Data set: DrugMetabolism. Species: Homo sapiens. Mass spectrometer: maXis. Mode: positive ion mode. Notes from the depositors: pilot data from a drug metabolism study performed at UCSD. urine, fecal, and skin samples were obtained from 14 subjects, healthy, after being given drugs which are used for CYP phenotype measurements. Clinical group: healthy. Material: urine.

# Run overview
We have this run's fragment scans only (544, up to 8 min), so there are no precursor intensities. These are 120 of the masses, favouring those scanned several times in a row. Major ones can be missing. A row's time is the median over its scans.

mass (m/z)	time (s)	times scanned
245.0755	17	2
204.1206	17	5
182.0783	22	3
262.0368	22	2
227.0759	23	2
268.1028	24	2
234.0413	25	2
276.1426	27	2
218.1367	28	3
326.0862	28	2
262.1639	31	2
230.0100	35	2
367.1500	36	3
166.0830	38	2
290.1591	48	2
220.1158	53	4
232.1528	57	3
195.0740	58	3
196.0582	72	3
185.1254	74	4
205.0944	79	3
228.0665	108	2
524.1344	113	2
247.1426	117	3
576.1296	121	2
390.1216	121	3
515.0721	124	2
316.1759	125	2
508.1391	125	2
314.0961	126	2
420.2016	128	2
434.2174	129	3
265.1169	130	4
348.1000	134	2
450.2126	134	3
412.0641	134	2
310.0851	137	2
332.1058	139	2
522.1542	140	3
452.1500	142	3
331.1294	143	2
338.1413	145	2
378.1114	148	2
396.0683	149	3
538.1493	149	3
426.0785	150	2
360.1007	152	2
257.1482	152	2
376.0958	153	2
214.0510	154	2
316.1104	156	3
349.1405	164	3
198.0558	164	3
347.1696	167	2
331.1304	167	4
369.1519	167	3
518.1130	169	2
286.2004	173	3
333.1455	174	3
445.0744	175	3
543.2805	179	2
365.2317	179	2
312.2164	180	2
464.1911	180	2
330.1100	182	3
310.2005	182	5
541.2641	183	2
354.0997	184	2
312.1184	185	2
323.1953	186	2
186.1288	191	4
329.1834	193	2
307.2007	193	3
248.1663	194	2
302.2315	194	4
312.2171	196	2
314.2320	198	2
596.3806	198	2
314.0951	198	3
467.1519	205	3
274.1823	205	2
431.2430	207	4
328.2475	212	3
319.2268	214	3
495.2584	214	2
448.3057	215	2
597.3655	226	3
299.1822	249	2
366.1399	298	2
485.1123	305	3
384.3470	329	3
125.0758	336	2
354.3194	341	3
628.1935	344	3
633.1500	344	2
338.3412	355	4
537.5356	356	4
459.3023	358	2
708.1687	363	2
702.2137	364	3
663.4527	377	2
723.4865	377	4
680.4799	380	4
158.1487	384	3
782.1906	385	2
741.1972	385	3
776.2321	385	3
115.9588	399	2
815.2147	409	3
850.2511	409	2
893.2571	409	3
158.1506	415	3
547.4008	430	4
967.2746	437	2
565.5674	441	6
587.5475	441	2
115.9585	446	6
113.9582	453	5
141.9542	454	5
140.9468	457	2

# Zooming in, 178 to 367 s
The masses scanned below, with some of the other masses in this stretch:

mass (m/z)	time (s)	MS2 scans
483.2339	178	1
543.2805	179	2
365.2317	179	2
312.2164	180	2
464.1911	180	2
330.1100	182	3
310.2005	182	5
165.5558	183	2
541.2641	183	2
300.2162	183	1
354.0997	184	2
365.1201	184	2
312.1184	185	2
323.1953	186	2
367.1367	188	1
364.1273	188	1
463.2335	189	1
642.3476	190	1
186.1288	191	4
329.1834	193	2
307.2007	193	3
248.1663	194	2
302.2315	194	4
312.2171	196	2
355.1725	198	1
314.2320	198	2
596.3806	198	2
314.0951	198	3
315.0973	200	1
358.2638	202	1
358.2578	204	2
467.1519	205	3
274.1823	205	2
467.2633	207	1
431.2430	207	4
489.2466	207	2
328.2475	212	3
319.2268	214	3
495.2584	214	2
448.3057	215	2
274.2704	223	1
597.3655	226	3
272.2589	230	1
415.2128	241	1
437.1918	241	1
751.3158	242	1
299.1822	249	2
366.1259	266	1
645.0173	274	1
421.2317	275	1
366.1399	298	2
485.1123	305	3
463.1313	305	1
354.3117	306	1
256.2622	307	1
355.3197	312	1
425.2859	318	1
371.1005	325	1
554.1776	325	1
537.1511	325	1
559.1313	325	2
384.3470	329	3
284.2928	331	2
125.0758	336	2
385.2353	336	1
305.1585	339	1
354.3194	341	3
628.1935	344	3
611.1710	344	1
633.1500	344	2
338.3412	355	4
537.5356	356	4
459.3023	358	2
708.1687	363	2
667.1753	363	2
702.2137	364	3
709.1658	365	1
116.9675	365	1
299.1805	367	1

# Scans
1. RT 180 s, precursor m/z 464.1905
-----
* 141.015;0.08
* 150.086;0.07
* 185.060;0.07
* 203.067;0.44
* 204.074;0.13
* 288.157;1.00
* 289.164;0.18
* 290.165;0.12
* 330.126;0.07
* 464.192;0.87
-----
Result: C23H30NO9+; most likely C23H29NO9 as [M+H]+. No structure assigned. Likely class: Organooxygen compounds. This scan alone may not settle the call.
Structure candidates for C23H29NO9 [M+H]+, most likely first:
0.19 COc1cc(C=CC=CC(=O)N2CCCCC2)ccc1OC1OC(C(=O)O)C(O)C(O)C1O (in silico)
0.03 COc1ccc(C=CC=CC(=O)N2CCCCC2)cc1OC1OC(C(=O)O)C(O)C(O)C1O (in silico)
0.78 not listed
Peak assignments:
464.192 = C23H30NO9+ precursor
289.164 = C14H25O6+ (loss of C9H5NO3)
288.157 = C17H22NO3+ (loss of C6H8O6)
203.067 = C12H11O3+
185.060 = C12H9O2+

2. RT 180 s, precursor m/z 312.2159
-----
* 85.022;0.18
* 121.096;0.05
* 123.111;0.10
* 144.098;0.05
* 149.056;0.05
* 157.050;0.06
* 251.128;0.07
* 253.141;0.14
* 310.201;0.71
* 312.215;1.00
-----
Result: The ion is C17H30NO4+.

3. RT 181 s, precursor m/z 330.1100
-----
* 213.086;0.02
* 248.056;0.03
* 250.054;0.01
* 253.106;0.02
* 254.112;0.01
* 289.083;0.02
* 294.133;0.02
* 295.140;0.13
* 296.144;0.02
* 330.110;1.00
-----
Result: Best ion formula, uncertain: C16H17ClN5O+.
Peak assignments:
330.110 = C16H17ClN5O+ precursor
294.133 = C16H16N5O+ (loss of HCl)
289.083 = C14H14ClN4O+ (loss of C2H3N)
253.106 = C14H13N4O+ (loss of C2H4ClN)
248.056 = C12H11ClN3O+ (loss of C4H6N2)

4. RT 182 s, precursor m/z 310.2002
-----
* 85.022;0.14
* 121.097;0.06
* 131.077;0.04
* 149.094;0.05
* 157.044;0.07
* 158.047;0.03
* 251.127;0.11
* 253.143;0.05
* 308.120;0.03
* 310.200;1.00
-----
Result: The ion is C17H28NO4+. This scan alone may not settle the call.

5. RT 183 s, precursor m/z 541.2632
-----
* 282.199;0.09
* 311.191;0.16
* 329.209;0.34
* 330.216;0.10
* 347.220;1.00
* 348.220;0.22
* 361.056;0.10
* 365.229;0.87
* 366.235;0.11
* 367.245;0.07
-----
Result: C27H41O11+; most likely C27H40O11 as [M+H]+. No structure assigned. Likely class: Steroids and steroid derivatives.
Structure candidates for C27H40O11 [M+H]+, most likely first:
0.39 CC12CCC(OC3OC(C(=O)O)C(O)C(O)C3O)CC1CCC1C2C(=O)CC2(C)C1CCC2(O)C(=O)CO
0.25 CC12CCC(O)CC1CCC1C2C(=O)CC2(C)C1CCC2(O)C(=O)COC1OC(C(=O)O)C(O)C(O)C1O
0.36 not listed
Peak assignments:
367.245 = C21H35O5+ (loss of C6H6O6)
365.229 = C21H33O5+ (loss of C6H8O6)
347.220 = C21H31O4+ (loss of C6H10O7)
329.209 = C21H29O3+

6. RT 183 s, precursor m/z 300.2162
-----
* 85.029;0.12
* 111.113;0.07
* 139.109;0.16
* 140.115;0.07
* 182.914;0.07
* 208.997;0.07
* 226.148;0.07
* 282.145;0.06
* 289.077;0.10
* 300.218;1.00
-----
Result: Best ion formula, uncertain: C16H30NO4+. This scan alone may not settle the call.

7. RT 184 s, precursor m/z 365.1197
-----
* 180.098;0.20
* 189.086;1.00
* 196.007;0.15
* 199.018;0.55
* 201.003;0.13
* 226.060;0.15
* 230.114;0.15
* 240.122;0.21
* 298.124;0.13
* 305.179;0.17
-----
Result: Best ion formula, uncertain: C16H22NaO8+.

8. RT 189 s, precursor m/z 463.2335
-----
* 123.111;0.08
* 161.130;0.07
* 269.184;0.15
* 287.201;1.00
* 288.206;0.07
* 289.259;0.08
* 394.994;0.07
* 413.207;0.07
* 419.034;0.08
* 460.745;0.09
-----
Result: Best ion formula, uncertain: C25H35O8+.
Peak assignments:
287.201 = C19H27O2+ (loss of C6H8O6)

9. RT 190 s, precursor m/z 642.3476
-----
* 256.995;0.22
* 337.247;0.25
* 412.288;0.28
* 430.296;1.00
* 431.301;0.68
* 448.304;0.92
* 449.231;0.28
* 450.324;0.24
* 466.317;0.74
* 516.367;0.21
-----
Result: Best ion formula, uncertain: C32H52NO12+. This scan alone may not settle the call.
Structure candidates for C32H51NO12 [M+H]+, most likely first:
0.25 CC(CCC(=O)NCC(=O)O)C1CCC2C3C(O)CC4CC(OC5OC(C(=O)O)C(O)C(O)C5O)CCC4(C)C3CC(O)C12C
0.03 CC(CCC(=O)NCC(=O)O)C1CCC2C3CCC4CC(OC5OC(C(=O)O)C(O)C(O)C5O)CC(O)C4(C)C3CC(O)C12C
0.72 not listed
Peak assignments:
466.317 = C26H44NO6+ (loss of C6H8O6)
450.324 = C26H44NO5+ (loss of C6H8O7)
448.304 = C26H42NO5+ (loss of C6H10O7)
430.296 = C26H40NO4+
412.288 = C19H42NO8+

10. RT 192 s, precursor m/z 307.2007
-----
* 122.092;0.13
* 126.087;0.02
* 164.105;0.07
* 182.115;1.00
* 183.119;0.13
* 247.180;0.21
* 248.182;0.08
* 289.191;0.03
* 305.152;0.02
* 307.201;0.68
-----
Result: C17H27N2O3+; most likely C17H26N2O3 as [M+H]+. No structure assigned.
Peak assignments:
307.201 = C17H27N2O3+ precursor
247.180 = C15H23N2O+ (loss of C2H4O2)
182.115 = C10H16NO2+ (loss of C7H11NO)
164.105 = C10H14NO+ (loss of C7H13NO2)

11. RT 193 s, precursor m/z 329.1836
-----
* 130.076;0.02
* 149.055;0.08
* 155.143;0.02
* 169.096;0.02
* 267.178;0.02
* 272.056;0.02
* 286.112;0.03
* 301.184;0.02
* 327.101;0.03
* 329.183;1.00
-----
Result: Comes out with scan 10, and the two masses fit one molecule, C17H26N2O3, as [M+H]+ there and [M+Na]+ here. The ion is then C17H26N2NaO3+.

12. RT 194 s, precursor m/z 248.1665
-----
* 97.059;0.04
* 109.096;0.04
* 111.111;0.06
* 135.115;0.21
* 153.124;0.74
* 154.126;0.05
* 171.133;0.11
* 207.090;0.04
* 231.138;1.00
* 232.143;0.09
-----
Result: Best ion formula, uncertain: C12H26NO2S+. Another ion of the same compound would help confirm this.
Peak assignments:
231.138 = C12H23O2S+ (loss of NH3)
135.115 = C10H15+

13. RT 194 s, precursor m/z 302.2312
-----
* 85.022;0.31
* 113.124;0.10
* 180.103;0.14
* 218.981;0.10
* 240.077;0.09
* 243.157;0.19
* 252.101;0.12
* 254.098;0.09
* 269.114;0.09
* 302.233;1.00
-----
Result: The ion is C16H32NO4+. This scan alone may not settle the call.

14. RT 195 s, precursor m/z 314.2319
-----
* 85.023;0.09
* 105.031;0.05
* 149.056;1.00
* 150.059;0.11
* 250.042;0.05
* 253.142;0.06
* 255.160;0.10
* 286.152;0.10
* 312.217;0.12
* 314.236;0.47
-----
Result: The ion is C17H32NO4+. This scan alone may not settle the call. Some main peaks are unassigned, so the spectrum may be mixed.

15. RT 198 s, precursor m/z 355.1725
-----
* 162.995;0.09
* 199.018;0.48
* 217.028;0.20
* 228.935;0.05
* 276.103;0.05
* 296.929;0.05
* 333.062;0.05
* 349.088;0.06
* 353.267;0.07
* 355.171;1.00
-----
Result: The ion is C16H28NaO7+. This scan alone may not settle the call.

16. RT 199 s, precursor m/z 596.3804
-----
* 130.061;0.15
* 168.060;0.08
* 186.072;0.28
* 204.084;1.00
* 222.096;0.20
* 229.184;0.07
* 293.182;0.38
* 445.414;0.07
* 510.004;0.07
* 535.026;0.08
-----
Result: Best ion formula, uncertain: C32H54NO9+.
Structure candidates for C32H53NO9 [M+H]+, most likely first:
0.22 CC(=O)NC1C(OC2CCC3(C)C(C2)CC(O)C2C3CCC3(C)C(C(C)CCC(=O)O)CCC23)OC(CO)C(O)C1O
0.11 CC(=O)NC1C(OC2CCC3(C)C(CCC4C3CC(O)C3(C)C(C(C)CCC(=O)O)CCC43)C2)OC(CO)C(O)C1O
0.09 CC(=O)NC1C(OC2CCC3(C)C(C2)C(O)CC2C4CCC(C(C)CCC(=O)O)C4(C)CCC23)OC(CO)C(O)C1O
0.04 CC(=O)NC1C(OC2CC3C4CCC(C(C)CCC(=O)O)C4(C)CCC3C3(C)CCC(O)CC23)OC(CO)C(O)C1O
0.54 not listed
Peak assignments:
222.096 = C8H16NO6+
204.084 = C8H14NO5+

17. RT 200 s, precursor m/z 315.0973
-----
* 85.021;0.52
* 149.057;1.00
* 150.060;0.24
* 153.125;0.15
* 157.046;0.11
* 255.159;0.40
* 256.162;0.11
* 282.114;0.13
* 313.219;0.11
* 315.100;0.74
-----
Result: Best ion formula, uncertain: C19H16NaO3+. Another ion of the same compound would help confirm this.

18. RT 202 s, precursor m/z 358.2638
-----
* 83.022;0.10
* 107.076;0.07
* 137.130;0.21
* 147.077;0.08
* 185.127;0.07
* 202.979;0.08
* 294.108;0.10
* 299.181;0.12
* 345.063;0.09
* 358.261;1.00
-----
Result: Fragments with one fitting formula: 83.022 C3H3N2O+.

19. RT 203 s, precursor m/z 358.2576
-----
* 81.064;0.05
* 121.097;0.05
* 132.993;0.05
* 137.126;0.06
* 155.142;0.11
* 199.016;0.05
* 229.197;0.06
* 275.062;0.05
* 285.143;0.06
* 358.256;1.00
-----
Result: Best ion formula, uncertain: C19H36NO5+. This scan alone may not settle the call.

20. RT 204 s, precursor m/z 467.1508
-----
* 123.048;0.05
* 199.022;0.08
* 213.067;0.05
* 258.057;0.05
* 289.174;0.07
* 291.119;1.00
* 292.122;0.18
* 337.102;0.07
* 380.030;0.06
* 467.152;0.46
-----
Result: Best ion formula, uncertain: C20H28NaO11+.
Peak assignments:
467.152 = C20H28NaO11+ precursor
291.119 = C14H20NaO5+ (loss of C6H8O6)
289.174 = C16H26NaO3+ (loss of C4H2O8)

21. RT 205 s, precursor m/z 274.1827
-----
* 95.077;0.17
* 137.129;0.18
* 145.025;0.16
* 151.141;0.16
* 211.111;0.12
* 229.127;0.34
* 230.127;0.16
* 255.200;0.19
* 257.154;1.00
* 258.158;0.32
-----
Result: Neutral losses: NH3 to 257.154.

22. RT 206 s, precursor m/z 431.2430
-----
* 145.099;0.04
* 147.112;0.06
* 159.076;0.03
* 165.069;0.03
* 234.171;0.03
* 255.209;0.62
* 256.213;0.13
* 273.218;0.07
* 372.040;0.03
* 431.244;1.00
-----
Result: Best ion formula, uncertain: C25H35O6+.
Peak assignments:
431.244 = C25H35O6+ precursor
273.218 = C19H29O+ (loss of C6H6O5)
255.209 = C19H27+ (loss of C6H8O6)
165.069 = C13H9+

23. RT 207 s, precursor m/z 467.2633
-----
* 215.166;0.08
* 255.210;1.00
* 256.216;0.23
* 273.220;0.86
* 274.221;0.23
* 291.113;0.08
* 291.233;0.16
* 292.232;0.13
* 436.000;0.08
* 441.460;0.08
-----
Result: Best ion formula, uncertain: C25H39O8+. Another ion of the same compound would help confirm this.
Peak assignments:
291.233 = C19H31O2+ (loss of C6H8O6)
273.220 = C19H29O+ (loss of C6H10O7)
255.210 = C19H27+

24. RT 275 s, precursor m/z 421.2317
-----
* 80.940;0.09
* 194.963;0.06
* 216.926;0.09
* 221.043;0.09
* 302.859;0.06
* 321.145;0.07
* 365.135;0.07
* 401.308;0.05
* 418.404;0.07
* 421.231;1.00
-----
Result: Best ion formula, uncertain: C18H39NaO7P+. This scan alone may not settle the call.

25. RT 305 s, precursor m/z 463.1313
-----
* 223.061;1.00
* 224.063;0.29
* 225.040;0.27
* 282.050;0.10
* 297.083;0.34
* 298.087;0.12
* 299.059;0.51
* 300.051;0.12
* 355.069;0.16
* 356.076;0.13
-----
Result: Reads as siloxane background ion.

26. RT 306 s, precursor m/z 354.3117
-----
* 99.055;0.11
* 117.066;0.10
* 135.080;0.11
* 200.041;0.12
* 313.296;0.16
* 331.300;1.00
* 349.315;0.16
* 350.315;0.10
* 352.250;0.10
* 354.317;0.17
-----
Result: Best ion formula, uncertain: C23H41NNa+. Another ion of the same compound would help confirm this. Some main peaks are unassigned, so the spectrum may be mixed.

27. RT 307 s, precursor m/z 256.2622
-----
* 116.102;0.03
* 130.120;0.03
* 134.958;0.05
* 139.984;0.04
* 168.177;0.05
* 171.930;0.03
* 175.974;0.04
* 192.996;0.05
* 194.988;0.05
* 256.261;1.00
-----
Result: Best ion formula, uncertain: C16H34NO+. This scan alone may not settle the call.

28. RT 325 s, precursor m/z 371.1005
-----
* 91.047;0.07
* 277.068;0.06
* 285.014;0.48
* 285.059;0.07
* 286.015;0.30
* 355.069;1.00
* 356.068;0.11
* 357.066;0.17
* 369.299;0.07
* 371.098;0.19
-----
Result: Reads as siloxane background ion.

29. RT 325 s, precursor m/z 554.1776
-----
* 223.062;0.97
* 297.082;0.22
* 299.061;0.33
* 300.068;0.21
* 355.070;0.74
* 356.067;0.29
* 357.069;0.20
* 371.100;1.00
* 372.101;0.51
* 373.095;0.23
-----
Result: Reads as siloxane background ion.

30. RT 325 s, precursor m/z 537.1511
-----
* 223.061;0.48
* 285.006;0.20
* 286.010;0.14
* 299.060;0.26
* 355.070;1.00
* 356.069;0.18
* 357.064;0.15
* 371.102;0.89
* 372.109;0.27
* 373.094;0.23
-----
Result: Reads as siloxane background ion.

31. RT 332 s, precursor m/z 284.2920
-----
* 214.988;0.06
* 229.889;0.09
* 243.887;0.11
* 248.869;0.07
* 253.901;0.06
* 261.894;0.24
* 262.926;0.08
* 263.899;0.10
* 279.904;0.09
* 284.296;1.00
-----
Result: Best ion formula, uncertain: C18H38NO+. This scan alone may not settle the call.

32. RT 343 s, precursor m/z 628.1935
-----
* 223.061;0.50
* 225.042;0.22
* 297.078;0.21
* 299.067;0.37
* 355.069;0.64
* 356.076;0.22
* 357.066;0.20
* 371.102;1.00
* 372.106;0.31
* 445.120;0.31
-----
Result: Reads as siloxane background ion.

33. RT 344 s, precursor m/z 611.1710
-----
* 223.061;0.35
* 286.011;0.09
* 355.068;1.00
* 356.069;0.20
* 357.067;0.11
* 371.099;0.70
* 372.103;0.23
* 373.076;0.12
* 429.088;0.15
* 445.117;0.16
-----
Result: Reads as siloxane background ion.

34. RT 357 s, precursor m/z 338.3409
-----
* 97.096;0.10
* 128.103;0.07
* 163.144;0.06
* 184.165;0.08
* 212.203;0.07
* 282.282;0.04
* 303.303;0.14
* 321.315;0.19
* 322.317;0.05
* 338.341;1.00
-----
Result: Tentatively the lipid FA 22:1 amide (C22H43NO, [M+H]+).

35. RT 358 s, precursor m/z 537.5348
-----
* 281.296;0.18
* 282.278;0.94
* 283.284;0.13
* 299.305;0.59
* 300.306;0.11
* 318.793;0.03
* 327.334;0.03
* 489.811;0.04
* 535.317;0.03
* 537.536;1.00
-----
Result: Tentatively N-[2-(hexadecanoylamino)ethyl]hexadecanamide, CCCCCCCCCCCCCCCC(=O)NCCNC(=O)CCCCCCCCCCCCCCC or a related isomer (C34H68N2O2, [M+H]+). Likely class: Fatty Acyls.
Peak assignments:
537.536 = C34H69N2O2+ precursor
299.305 = C18H39N2O+
282.278 = C18H36NO+
281.296 = C18H37N2+

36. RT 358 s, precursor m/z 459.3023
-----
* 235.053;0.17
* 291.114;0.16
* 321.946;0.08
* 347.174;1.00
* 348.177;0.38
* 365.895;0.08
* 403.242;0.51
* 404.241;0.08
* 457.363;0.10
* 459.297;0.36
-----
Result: Best ion formula, uncertain: C30H39N2O2+. This scan alone may not settle the call.
Peak assignments:
459.297 = C30H39N2O2+ precursor
347.174 = C22H23N2O2+ (loss of C8H16)
291.114 = C18H15N2O2+ (loss of C12H24)

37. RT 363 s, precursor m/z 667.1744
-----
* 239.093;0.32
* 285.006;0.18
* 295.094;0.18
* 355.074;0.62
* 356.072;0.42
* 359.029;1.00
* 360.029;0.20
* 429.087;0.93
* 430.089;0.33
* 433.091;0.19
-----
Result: Reads as siloxane background ion. This scan alone may not settle the call.

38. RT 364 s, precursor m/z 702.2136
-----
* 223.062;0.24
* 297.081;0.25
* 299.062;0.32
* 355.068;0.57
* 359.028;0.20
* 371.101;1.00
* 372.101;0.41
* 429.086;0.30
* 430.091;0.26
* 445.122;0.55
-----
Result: Reads as siloxane background ion.

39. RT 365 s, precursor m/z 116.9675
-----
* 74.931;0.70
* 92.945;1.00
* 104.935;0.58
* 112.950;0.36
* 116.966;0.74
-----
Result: Reads as inorganic or metal-containing ion.

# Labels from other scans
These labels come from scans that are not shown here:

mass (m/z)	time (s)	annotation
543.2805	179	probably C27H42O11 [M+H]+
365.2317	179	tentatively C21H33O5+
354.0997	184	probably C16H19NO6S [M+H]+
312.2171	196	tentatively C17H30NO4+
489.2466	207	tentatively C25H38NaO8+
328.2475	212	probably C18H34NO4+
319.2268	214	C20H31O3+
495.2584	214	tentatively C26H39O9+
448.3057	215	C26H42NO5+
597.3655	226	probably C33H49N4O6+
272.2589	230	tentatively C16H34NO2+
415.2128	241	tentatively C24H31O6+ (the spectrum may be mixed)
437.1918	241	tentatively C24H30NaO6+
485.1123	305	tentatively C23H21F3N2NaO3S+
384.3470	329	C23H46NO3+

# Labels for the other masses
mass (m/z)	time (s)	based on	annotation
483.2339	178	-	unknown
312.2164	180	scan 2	probably C17H30NO4+
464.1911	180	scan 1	probably C23H29NO9 [M+H]+
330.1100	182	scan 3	tentatively C16H17ClN5O+
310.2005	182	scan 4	probably C17H28NO4+
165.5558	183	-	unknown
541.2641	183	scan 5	probably C27H40O11 [M+H]+
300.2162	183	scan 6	tentatively C16H30NO4+
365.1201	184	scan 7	tentatively C16H22NaO8+
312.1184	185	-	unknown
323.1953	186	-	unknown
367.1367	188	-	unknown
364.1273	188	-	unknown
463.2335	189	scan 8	tentatively C25H35O8+
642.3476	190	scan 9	tentatively C32H52NO12+
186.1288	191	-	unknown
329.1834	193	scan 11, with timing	probably [M+Na]+ of the molecule that gives 307.2007 (C17H26N2O3)
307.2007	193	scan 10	probably C17H26N2O3 [M+H]+
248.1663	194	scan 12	tentatively C12H26NO2S+
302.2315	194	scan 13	probably C16H32NO4+
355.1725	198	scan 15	probably C16H28NaO7+
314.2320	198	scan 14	probably C17H32NO4+ (the spectrum may be mixed)
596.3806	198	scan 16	tentatively C32H54NO9+
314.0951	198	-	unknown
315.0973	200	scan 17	tentatively C19H16NaO3+
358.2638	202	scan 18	unknown
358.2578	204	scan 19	tentatively C19H36NO5+
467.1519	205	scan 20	tentatively C20H28NaO11+
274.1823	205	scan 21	unknown
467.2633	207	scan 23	tentatively C25H39O8+
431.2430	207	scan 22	tentatively C25H35O6+
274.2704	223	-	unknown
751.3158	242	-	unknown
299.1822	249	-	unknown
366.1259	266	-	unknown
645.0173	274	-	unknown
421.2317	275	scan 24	tentatively C18H39NaO7P+
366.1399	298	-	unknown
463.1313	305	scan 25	probably a siloxane background ion
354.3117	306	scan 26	tentatively C23H41NNa+ (the spectrum may be mixed)
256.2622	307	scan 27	tentatively C16H34NO+
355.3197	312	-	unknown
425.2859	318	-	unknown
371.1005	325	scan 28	probably a siloxane background ion
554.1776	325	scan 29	probably a siloxane background ion
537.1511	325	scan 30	probably a siloxane background ion
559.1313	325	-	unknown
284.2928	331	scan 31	tentatively C18H38NO+
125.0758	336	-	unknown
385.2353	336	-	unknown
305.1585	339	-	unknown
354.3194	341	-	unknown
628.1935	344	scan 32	probably a siloxane background ion
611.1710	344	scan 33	probably a siloxane background ion
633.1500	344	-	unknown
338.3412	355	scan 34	tentatively FA 22:1 amide, C22H43NO [M+H]+, usually a lab contaminant
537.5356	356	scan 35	tentatively N-[2-(hexadecanoylamino)ethyl]hexadecanamide or an isomer, C34H68N2O2 [M+H]+, usually a lab contaminant
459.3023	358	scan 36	tentatively C30H39N2O2+
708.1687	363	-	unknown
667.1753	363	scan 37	probably a siloxane background ion
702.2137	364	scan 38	probably a siloxane background ion
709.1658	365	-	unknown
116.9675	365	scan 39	probably an inorganic or metal-containing ion
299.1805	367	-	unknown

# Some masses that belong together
- At 193 s, 2 masses probably come from one molecule, C17H26N2O3: 307.2007 [M+H]+ and 329.1834 [M+Na]+.